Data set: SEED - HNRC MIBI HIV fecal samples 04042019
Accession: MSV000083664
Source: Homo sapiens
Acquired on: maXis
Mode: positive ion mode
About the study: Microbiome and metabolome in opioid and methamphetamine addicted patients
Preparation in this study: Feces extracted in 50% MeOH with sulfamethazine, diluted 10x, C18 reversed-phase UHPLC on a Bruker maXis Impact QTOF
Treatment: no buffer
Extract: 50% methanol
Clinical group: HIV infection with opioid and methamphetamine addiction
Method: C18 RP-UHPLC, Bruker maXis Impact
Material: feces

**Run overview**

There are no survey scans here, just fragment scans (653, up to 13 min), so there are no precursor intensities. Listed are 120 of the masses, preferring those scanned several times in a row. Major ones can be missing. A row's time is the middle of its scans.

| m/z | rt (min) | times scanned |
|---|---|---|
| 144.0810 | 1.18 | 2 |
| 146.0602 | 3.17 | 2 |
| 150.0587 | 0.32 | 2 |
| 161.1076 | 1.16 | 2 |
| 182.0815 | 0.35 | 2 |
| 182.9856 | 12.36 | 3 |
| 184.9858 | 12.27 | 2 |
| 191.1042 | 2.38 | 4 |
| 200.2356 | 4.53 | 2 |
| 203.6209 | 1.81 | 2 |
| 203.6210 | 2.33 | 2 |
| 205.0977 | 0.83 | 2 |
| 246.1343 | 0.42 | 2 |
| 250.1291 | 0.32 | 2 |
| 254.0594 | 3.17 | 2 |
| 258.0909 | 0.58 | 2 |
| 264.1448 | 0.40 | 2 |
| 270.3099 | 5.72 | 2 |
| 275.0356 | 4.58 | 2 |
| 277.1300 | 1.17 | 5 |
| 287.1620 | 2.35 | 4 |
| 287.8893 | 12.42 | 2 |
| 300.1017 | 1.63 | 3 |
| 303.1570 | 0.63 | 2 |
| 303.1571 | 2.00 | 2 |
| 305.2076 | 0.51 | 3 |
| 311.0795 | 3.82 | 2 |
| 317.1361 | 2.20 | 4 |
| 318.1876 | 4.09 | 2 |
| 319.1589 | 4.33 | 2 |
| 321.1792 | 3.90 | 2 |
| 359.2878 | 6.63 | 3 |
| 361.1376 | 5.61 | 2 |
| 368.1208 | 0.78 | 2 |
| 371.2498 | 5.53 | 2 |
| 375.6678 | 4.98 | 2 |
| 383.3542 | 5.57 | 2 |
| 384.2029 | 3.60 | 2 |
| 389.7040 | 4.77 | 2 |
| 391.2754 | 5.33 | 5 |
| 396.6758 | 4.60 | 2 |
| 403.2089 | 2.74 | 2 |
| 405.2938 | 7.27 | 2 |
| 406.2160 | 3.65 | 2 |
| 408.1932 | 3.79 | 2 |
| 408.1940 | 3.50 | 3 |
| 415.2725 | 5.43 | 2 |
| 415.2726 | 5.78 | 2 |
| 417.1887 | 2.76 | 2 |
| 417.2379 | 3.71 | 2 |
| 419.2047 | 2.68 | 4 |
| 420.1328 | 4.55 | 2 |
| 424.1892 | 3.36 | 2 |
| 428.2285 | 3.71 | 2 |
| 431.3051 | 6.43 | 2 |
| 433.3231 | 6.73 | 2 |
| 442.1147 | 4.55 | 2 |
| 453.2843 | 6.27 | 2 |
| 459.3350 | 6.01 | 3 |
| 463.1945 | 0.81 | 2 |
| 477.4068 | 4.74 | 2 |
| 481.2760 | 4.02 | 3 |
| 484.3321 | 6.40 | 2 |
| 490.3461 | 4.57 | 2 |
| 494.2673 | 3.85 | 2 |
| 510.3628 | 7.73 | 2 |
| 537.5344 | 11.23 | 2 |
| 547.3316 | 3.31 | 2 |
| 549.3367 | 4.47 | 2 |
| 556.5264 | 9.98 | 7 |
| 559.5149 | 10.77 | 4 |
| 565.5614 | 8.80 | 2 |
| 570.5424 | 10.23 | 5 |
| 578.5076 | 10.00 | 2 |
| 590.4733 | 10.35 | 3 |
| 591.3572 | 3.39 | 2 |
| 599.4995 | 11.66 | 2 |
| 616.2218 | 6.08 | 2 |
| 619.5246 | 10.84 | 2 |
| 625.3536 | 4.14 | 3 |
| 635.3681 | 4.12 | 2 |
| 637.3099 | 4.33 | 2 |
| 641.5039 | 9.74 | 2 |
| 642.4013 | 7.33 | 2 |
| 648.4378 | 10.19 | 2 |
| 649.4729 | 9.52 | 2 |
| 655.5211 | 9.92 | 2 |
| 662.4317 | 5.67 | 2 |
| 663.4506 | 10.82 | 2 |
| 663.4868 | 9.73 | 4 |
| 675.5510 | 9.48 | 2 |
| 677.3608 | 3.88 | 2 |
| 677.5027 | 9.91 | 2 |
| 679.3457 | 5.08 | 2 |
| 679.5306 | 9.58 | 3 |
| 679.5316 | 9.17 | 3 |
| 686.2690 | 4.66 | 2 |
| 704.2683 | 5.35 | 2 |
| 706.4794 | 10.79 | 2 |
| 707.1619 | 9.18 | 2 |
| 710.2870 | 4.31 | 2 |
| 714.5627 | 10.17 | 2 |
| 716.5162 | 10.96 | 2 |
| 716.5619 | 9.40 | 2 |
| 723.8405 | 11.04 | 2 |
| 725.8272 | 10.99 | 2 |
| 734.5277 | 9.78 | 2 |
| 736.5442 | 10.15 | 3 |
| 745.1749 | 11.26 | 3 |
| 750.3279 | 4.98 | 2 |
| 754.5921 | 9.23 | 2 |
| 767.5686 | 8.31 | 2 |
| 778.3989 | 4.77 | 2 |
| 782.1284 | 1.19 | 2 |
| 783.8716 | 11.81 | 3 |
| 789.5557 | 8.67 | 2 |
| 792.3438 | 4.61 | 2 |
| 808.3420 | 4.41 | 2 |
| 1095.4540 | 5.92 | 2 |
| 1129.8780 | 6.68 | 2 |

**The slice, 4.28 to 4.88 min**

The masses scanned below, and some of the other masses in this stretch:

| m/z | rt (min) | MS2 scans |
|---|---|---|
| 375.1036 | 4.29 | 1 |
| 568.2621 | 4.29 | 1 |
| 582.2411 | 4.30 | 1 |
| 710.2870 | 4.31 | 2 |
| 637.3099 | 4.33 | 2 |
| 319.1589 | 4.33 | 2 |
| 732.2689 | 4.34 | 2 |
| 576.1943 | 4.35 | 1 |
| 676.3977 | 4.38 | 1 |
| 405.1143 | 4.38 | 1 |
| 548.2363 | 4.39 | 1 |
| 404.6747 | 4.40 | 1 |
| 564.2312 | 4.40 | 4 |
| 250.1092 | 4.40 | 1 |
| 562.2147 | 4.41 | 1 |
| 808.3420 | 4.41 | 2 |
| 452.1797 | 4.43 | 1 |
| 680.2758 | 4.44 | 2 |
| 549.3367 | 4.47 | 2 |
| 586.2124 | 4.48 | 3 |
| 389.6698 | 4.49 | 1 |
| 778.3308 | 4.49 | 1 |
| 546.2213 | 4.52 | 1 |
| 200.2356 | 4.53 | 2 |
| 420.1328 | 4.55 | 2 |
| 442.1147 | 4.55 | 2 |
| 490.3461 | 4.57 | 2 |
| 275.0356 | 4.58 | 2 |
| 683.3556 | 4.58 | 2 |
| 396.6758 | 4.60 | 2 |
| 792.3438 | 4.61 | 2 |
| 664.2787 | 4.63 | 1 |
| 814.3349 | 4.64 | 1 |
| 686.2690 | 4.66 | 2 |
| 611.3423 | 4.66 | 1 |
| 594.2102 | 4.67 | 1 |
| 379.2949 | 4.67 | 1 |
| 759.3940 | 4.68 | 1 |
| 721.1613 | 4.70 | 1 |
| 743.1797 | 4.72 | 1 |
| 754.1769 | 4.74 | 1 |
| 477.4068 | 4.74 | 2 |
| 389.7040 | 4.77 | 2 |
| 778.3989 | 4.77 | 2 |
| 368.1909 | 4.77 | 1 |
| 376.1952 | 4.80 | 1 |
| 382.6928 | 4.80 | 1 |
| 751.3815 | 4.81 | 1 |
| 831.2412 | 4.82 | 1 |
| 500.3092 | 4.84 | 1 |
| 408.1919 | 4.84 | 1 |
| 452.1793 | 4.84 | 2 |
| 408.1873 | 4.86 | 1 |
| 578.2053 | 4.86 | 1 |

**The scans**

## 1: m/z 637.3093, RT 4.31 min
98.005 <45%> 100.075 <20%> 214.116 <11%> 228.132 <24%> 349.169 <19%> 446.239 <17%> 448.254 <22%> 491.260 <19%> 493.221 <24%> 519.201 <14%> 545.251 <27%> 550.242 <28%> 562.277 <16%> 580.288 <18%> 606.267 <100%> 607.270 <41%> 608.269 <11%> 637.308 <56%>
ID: Mass differences fit CH5N to 606.267, C2H5NO2 to 562.277.

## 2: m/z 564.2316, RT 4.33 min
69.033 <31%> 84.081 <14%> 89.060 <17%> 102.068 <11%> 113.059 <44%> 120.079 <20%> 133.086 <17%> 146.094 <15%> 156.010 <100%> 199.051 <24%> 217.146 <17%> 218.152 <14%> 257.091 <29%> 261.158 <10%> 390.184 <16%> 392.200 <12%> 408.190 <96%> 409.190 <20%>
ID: Low-mass fragments fit 89.060 C4H9O2+, 84.081 C5H10N+. Possible markers: 89.060 (polyethylene glycol unit).

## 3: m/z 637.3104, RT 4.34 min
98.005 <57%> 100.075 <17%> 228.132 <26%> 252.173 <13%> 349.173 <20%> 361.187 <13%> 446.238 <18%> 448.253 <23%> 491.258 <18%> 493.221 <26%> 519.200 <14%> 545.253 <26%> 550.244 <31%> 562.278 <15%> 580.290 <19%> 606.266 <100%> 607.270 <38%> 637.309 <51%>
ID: Mass differences fit CH5N to 606.266, C2H5NO2 to 562.278.

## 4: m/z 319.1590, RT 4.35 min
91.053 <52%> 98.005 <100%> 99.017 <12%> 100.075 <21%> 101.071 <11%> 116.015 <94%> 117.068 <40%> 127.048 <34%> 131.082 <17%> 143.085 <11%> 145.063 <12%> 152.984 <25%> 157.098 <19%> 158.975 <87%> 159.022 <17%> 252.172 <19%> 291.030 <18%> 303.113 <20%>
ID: Low-mass fragments fit 101.071 C4H9N2O+.

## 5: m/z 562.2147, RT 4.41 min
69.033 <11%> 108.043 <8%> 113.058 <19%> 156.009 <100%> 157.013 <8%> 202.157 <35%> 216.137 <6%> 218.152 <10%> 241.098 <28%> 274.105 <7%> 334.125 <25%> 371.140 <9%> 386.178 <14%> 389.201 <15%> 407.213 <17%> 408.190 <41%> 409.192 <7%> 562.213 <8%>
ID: C26H33FN5O6S+; most likely C26H32FN5O6S as [M+H]+. No structure assigned. Estimated probability 0.81. Likely class: Benzene and substituted derivatives.
Structure candidates for C26H32FN5O6S [M+H]+, most likely first:
CC(C)CN(CC(O)C(Cc1ccccc1)NC(=O)Cn1cc(F)c(=O)[nH]c1=O)S(=O)(=O)c1ccc(N)cc1: 44%
other: 56%
Annotated peaks:
69.033 C4H5O+
156.009 C6H3FNO3+
562.213 C26H33FN5O6S+ precursor

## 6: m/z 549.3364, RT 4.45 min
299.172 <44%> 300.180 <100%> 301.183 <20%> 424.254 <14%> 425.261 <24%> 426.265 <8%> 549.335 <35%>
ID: Best ion formula, uncertain: C32H43N4O4+. What was isolated is the M+2 isotope of that ion. Estimated probability 0.52.

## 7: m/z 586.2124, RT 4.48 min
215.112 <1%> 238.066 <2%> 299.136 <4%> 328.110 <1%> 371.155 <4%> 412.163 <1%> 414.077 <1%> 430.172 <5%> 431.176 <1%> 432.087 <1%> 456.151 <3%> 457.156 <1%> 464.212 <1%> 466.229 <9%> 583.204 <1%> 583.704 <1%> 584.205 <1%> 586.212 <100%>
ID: Tentative formulas, best first: C26H36NO14+ 0.37.

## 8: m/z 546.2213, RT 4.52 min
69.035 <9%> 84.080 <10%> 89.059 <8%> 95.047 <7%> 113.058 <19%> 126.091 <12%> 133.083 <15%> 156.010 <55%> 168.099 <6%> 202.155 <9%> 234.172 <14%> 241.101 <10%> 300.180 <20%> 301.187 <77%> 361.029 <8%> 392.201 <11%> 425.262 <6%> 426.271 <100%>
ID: Low-mass fragments fit 89.059 C4H9O2+, 84.080 C5H10N+, 69.035 C4H5O+.

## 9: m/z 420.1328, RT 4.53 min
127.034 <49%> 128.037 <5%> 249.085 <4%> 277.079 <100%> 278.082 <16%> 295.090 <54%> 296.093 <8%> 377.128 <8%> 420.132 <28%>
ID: C20H19F2N3O5, seen as [M+H]+; assigned to Dolutegravir, CC1CCOC2Cn3cc(C(=O)NCc4ccc(F)cc4F)c(=O)c(O)c3C(=O)N12. Estimated probability 0.97. Likely class: Pyridines and derivatives.
Structure candidates for C20H19F2N3O5 [M+H]+, most likely first:
Dolutegravir, CC1CCOC2Cn3cc(C(=O)NCc4ccc(F)cc4F)c(=O)c(O)c3C(=O)N12: 97%
other: 3%
Annotated peaks:
277.079 C14H11F2N2O2+
377.128 C19H19F2N2O4+ (HNCO lost)
420.132 C20H20F2N3O5+ precursor

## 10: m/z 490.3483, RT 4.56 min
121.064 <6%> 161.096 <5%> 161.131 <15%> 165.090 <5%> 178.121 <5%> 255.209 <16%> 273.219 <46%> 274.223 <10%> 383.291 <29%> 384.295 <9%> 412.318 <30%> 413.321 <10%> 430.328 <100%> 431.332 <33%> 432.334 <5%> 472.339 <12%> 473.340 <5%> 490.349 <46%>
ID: Mass differences fit H2O to 472.339, C2H4O2 to 430.328.

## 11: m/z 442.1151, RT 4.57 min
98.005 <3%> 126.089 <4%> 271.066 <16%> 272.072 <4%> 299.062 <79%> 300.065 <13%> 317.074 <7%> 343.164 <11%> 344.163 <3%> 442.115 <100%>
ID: Comes out with scan 9, and together they fit one molecule, C20H19F2N3O5, as [M+H]+ there and [M+Na]+ here. [M+Na]+ of C20H19F2N3O5, probably Dolutegravir, CC1CCOC2Cn3cc(C(=O)NCc4ccc(F)cc4F)c(=O)c(O)c3C(=O)N12. Estimated probability 0.85.
Structure candidates for C20H19F2N3O5 [M+Na]+, most likely first:
Dolutegravir, CC1CCOC2Cn3cc(C(=O)NCc4ccc(F)cc4F)c(=O)c(O)c3C(=O)N12: 85%
other: 15%
Annotated peaks:
126.089 C5H13NNaO+
442.115 C20H19F2N3NaO5+ precursor

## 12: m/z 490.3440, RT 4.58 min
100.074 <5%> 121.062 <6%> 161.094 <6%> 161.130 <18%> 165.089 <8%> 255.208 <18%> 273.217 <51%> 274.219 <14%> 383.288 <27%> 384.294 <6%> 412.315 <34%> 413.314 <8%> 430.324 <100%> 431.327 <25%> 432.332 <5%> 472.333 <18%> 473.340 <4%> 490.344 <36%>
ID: Mass differences fit H2O to 472.333, C2H4O2 to 430.324.

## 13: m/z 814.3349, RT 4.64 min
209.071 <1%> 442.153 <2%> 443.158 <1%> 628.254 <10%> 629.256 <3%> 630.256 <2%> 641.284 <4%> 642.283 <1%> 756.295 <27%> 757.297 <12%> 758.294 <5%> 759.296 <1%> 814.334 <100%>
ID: Tentatively CN(Cc1csc(C(C)(C)O)n1)C(=O)NC(CCN1CCOCC1)C(=O)NC(CCC(Cc1ccccc1)NC(=O)OCc1cncs1)Cc1ccccc1 (C40H53N7O6S2, [M+Na]+). Estimated probability 0.70.
Structure candidates for C40H53N7O6S2 [M+Na]+, most likely first:
CN(Cc1csc(C(C)(C)O)n1)C(=O)NC(CCN1CCOCC1)C(=O)NC(CCC(Cc1ccccc1)NC(=O)OCc1cncs1)Cc1ccccc1: 70%
other: 30%

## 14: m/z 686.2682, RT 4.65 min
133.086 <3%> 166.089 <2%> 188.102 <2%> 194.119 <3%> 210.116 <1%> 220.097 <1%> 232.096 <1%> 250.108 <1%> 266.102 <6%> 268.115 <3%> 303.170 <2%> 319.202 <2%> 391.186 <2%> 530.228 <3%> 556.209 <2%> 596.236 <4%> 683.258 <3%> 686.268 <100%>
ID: No confident match or formula.

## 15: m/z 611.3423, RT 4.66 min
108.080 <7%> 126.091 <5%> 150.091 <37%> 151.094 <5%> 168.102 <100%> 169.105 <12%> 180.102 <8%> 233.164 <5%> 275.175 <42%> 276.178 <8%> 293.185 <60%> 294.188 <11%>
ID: Best ion formula, uncertain: C33H47N4O7+. Estimated probability 0.85.
Annotated peaks:
108.080 C7H10N+
126.091 C7H12NO+
150.091 C9H12NO+
168.102 C9H14NO2+
180.102 C10H14NO2+
233.164 C14H21N2O+
275.175 C16H23N2O2+
293.185 C16H25N2O3+

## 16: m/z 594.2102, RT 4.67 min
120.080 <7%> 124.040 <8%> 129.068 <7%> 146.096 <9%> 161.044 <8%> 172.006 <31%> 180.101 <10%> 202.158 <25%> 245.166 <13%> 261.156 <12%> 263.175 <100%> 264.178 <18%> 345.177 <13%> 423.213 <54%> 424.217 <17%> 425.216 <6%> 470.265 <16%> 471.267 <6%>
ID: Low-mass fragments fit 146.096 C10H12N+.

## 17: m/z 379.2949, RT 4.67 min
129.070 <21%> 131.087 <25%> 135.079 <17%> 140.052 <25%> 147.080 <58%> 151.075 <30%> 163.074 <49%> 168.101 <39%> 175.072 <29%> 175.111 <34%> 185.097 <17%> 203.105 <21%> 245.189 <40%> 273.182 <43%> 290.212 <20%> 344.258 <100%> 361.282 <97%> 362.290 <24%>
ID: Best ion formula, uncertain: C22H39N2O3+. Estimated probability 0.54.
Annotated peaks:
129.070 C10H9+
131.087 C10H11+
135.079 C9H11O+
147.080 C10H11O+
151.075 C9H11O2+
163.074 C10H11O2+
168.101 C9H14NO2+
175.111 C12H15O+
185.097 C13H13O+
203.105 C13H15O2+
245.189 C17H25O+
290.212 C18H28NO2+ (C4H11NO lost)
344.258 C22H34NO2+ (H2O + NH3 lost)
361.282 C22H37N2O2+ (H2O lost)

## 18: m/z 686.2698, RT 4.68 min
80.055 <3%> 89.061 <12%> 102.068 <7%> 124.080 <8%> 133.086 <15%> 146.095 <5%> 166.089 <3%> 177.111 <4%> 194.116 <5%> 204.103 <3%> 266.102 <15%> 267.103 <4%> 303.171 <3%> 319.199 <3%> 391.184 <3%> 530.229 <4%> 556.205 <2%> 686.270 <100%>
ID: Low-mass fragments fit 89.061 C4H9O2+. Possible markers: 89.061 (polyethylene glycol unit).

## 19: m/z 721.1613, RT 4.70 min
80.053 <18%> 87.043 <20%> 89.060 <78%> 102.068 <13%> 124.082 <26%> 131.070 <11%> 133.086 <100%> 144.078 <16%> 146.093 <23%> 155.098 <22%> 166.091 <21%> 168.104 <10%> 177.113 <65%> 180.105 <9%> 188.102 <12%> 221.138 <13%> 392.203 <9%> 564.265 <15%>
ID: Low-mass fragments fit 89.060 C4H9O2+, 87.043 C4H7O2+. Possible markers: 89.060 (polyethylene glycol unit).

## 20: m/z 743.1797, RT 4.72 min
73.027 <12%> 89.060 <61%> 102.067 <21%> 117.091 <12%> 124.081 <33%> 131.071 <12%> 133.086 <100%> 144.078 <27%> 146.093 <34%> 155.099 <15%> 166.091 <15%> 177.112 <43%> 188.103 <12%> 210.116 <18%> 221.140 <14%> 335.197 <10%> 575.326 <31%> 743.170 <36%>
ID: Low-mass fragments fit 89.060 C4H9O2+, 73.027 C3H5O2+. Possible markers: 89.060 (polyethylene glycol unit).

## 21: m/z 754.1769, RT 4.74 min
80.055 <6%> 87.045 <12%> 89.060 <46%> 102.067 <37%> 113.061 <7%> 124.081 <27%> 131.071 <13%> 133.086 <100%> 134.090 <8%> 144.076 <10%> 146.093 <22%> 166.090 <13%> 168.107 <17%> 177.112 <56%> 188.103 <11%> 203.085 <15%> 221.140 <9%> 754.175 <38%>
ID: Low-mass fragments fit 144.076 C5H10N3O2+, 113.061 C6H9O2+, 89.060 C4H9O2+, 87.045 C4H7O2+. Possible markers: 89.060 (polyethylene glycol unit).

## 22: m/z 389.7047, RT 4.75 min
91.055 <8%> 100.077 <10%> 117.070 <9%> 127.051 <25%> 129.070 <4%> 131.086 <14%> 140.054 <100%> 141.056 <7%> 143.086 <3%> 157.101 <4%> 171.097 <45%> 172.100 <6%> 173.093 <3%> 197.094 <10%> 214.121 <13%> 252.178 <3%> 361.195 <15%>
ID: Low-mass fragments fit 131.086 C10H11+, 117.070 C9H9+, 100.077 C5H10NO+, 91.055 C7H7+.

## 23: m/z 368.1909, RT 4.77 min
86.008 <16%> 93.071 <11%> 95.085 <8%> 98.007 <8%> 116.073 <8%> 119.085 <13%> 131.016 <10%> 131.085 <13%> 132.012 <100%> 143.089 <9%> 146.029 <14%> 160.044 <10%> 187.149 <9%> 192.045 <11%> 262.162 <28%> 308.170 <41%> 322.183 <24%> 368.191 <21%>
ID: C19H30NO4S+; most likely C19H29NO4S as [M+H]+. No structure assigned. Estimated probability 0.86.
Annotated peaks:
93.071 C7H9+
95.085 C7H11+
98.007 C4H4NS+
119.085 C9H11+
131.016 C5H7O2S+
131.085 C10H11+
132.012 C4H6NO2S+
143.089 C8H15S+
160.044 C6H10NO2S+
187.149 C14H19+
262.162 C16H24NS+
308.170 C17H26NO2S+ (C2H4O2 lost)
322.183 C18H28NO2S+ (CH2O2 lost)
368.191 C19H30NO4S+ precursor

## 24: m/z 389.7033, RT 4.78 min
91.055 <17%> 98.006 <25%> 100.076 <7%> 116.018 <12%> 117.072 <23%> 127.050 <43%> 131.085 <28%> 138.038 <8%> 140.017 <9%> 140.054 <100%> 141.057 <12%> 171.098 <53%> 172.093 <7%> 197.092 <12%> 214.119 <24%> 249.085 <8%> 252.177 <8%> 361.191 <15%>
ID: Low-mass fragments fit 91.055 C7H7+. Possible markers: 91.055 (benzyl or tropylium).

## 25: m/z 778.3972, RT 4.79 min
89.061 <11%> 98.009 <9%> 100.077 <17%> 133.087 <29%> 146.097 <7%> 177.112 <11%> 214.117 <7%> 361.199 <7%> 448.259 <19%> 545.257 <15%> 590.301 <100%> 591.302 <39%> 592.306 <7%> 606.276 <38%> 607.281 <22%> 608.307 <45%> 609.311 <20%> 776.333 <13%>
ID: Low-mass fragments fit 146.097 C10H12N+, 100.077 C5H10NO+, 89.061 C4H9O2+.

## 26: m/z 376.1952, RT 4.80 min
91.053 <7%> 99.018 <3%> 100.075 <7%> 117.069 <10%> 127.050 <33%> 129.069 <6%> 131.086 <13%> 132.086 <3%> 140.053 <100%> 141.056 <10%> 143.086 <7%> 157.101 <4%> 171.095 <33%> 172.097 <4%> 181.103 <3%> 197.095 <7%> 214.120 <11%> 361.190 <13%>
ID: Low-mass fragments fit 143.086 C11H11+, 131.086 C10H11+.

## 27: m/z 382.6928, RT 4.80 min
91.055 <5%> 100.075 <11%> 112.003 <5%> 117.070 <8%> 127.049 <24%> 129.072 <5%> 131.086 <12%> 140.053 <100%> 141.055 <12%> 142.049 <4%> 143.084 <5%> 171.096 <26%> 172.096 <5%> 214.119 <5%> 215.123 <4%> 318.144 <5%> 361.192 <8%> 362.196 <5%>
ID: Low-mass fragments fit 131.086 C10H11+, 117.070 C9H9+.

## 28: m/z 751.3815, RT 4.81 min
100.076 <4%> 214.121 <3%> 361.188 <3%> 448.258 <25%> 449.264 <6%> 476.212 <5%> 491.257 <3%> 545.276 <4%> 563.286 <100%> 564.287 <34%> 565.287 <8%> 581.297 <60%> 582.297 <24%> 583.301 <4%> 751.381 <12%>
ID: Tentative formulas, best first: C41H55N2O11+ 0.19.

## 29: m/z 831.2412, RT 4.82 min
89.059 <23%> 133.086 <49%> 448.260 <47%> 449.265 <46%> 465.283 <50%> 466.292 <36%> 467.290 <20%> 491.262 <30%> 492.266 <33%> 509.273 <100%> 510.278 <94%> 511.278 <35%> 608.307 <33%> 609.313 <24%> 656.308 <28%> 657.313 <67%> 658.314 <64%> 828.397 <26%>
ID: Low-mass fragments fit 89.059 C4H9O2+. Possible markers: 89.059 (polyethylene glycol unit).

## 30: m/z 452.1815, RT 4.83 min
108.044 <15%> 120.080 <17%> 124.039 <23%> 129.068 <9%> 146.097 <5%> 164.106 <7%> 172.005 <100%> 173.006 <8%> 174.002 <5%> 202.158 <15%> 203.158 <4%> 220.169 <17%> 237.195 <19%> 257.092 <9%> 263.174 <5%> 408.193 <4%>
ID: Best ion formula, uncertain: C21H30N3O6S+. Estimated probability 0.67.
Annotated peaks:
108.044 C6H6NO+
120.080 C8H10N+
124.039 C6H6NO2+
146.097 C10H12N+
164.106 C10H14NO+
172.005 C6H6NO3S+
202.158 C14H20N+
203.158 C10H23N2S+
220.169 C14H22NO+
237.195 C14H25N2O+
257.092 C14H13N2O3+
263.174 C15H23N2O2+
408.193 C20H30N3O4S+ (CO2 lost)

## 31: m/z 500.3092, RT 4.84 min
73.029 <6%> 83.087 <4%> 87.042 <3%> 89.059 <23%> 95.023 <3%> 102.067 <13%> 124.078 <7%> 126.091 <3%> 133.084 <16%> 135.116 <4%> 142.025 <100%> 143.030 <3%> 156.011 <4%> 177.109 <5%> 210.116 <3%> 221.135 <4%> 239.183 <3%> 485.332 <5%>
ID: Best ion formula, uncertain: C26H46NO6S+. This scan alone may not settle the call. Estimated probability 0.69.
Annotated peaks:
73.029 C3H5O2+
221.135 C14H21S+

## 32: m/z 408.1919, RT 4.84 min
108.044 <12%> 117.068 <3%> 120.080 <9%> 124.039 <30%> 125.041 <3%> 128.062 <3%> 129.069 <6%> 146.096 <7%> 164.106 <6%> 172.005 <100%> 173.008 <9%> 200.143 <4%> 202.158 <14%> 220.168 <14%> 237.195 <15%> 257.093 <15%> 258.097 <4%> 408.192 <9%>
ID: Tentatively CC(C)CN(CC(O)C(N)Cc1ccccc1)S(=O)(=O)c1ccc(N)c(O)c1 or a related isomer (C20H29N3O4S, [M+H]+). Estimated probability 0.51.
Structure candidates for C20H29N3O4S [M+H]+, most likely first:
CC(C)CN(CC(O)C(N)Cc1ccccc1)S(=O)(=O)c1ccc(N)c(O)c1: 27%
CC(C)CN(CC(O)C(N)Cc1ccccc1)S(=O)(=O)c1ccc(O)c(N)c1: 11%
CC(C)CN(CC(O)C(N)Cc1ccccc1)S(=O)(=O)c1ccc(NO)cc1: 4%
other: 58%
Annotated peaks:
108.044 C6H6NO+
120.080 C8H10N+
124.039 C6H6NO2+
129.069 C10H9+
146.096 C10H12N+
164.106 C10H14NO+
172.005 C6H6NO3S+
200.143 C14H18N+
202.158 C14H20N+
220.168 C14H22NO+
237.195 C14H25N2O+
408.192 C20H30N3O4S+ precursor

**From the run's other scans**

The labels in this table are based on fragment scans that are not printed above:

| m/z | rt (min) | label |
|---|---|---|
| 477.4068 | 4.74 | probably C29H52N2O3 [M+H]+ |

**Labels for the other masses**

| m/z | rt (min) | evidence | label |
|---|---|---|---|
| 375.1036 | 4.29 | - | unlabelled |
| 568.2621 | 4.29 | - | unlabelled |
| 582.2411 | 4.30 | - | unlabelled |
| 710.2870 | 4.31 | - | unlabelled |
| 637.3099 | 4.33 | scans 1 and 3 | unlabelled |
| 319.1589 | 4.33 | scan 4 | unlabelled |
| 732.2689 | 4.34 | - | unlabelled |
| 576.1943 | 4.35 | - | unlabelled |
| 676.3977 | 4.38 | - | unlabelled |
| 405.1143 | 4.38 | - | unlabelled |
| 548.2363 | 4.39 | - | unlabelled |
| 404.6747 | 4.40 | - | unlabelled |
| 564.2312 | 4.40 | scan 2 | unlabelled |
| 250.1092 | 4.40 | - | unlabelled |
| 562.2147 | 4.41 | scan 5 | probably C26H32FN5O6S [M+H]+ |
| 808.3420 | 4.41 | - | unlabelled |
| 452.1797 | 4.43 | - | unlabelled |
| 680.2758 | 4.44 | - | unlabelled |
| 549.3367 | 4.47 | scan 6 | perhaps an isotope peak of C32H43N4O4+ |
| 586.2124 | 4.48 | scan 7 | unlabelled |
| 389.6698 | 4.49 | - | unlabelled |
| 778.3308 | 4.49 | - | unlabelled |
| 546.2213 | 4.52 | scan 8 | unlabelled |
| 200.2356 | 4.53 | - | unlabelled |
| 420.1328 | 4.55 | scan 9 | Dolutegravir, C20H19F2N3O5 [M+H]+ |
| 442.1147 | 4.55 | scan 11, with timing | probably [M+Na]+ of the molecule that gives 420.1328 (Dolutegravir) |
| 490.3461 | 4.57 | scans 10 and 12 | unlabelled |
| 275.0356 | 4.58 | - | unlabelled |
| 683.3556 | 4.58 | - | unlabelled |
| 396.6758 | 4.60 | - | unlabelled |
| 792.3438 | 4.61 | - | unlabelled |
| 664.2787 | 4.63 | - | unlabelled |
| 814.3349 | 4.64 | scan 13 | tentatively CN(Cc1csc(C(C)(C)O)n1)C(=O)NC(CCN1CCOCC1)C(=O)NC(CCC(Cc1ccccc1)NC(=O)OCc1cncs1)Cc1ccccc1, C40H53N7O6S2 [M+Na]+ |
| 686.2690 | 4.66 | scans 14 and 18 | unlabelled |
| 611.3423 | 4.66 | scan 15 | tentatively C33H47N4O7+ |
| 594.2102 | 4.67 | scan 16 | unlabelled |
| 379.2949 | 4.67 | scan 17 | tentatively C22H39N2O3+ |
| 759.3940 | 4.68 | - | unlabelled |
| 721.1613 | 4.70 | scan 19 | unlabelled |
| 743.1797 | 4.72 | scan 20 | unlabelled |
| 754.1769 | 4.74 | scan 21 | unlabelled |
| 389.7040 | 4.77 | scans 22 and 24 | unlabelled |
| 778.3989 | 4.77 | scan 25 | unlabelled |
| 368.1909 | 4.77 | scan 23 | probably C19H29NO4S [M+H]+ |
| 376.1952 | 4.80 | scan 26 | unlabelled |
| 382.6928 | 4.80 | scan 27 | unlabelled |
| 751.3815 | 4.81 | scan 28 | unlabelled |
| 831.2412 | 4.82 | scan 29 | unlabelled |
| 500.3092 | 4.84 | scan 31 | tentatively C26H46NO6S+ |
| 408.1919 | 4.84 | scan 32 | tentatively CC(C)CN(CC(O)C(N)Cc1ccccc1)S(=O)(=O)c1ccc(N)c(O)c1 or an isomer, C20H29N3O4S [M+H]+ |
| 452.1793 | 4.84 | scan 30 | tentatively C21H30N3O6S+ |
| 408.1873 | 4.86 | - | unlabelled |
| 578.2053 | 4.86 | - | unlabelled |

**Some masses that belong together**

- At 4.55 min, 2 masses probably come from one molecule, Dolutegravir (C20H19F2N3O5): 420.1328 [M+H]+ and 442.1147 [M+Na]+.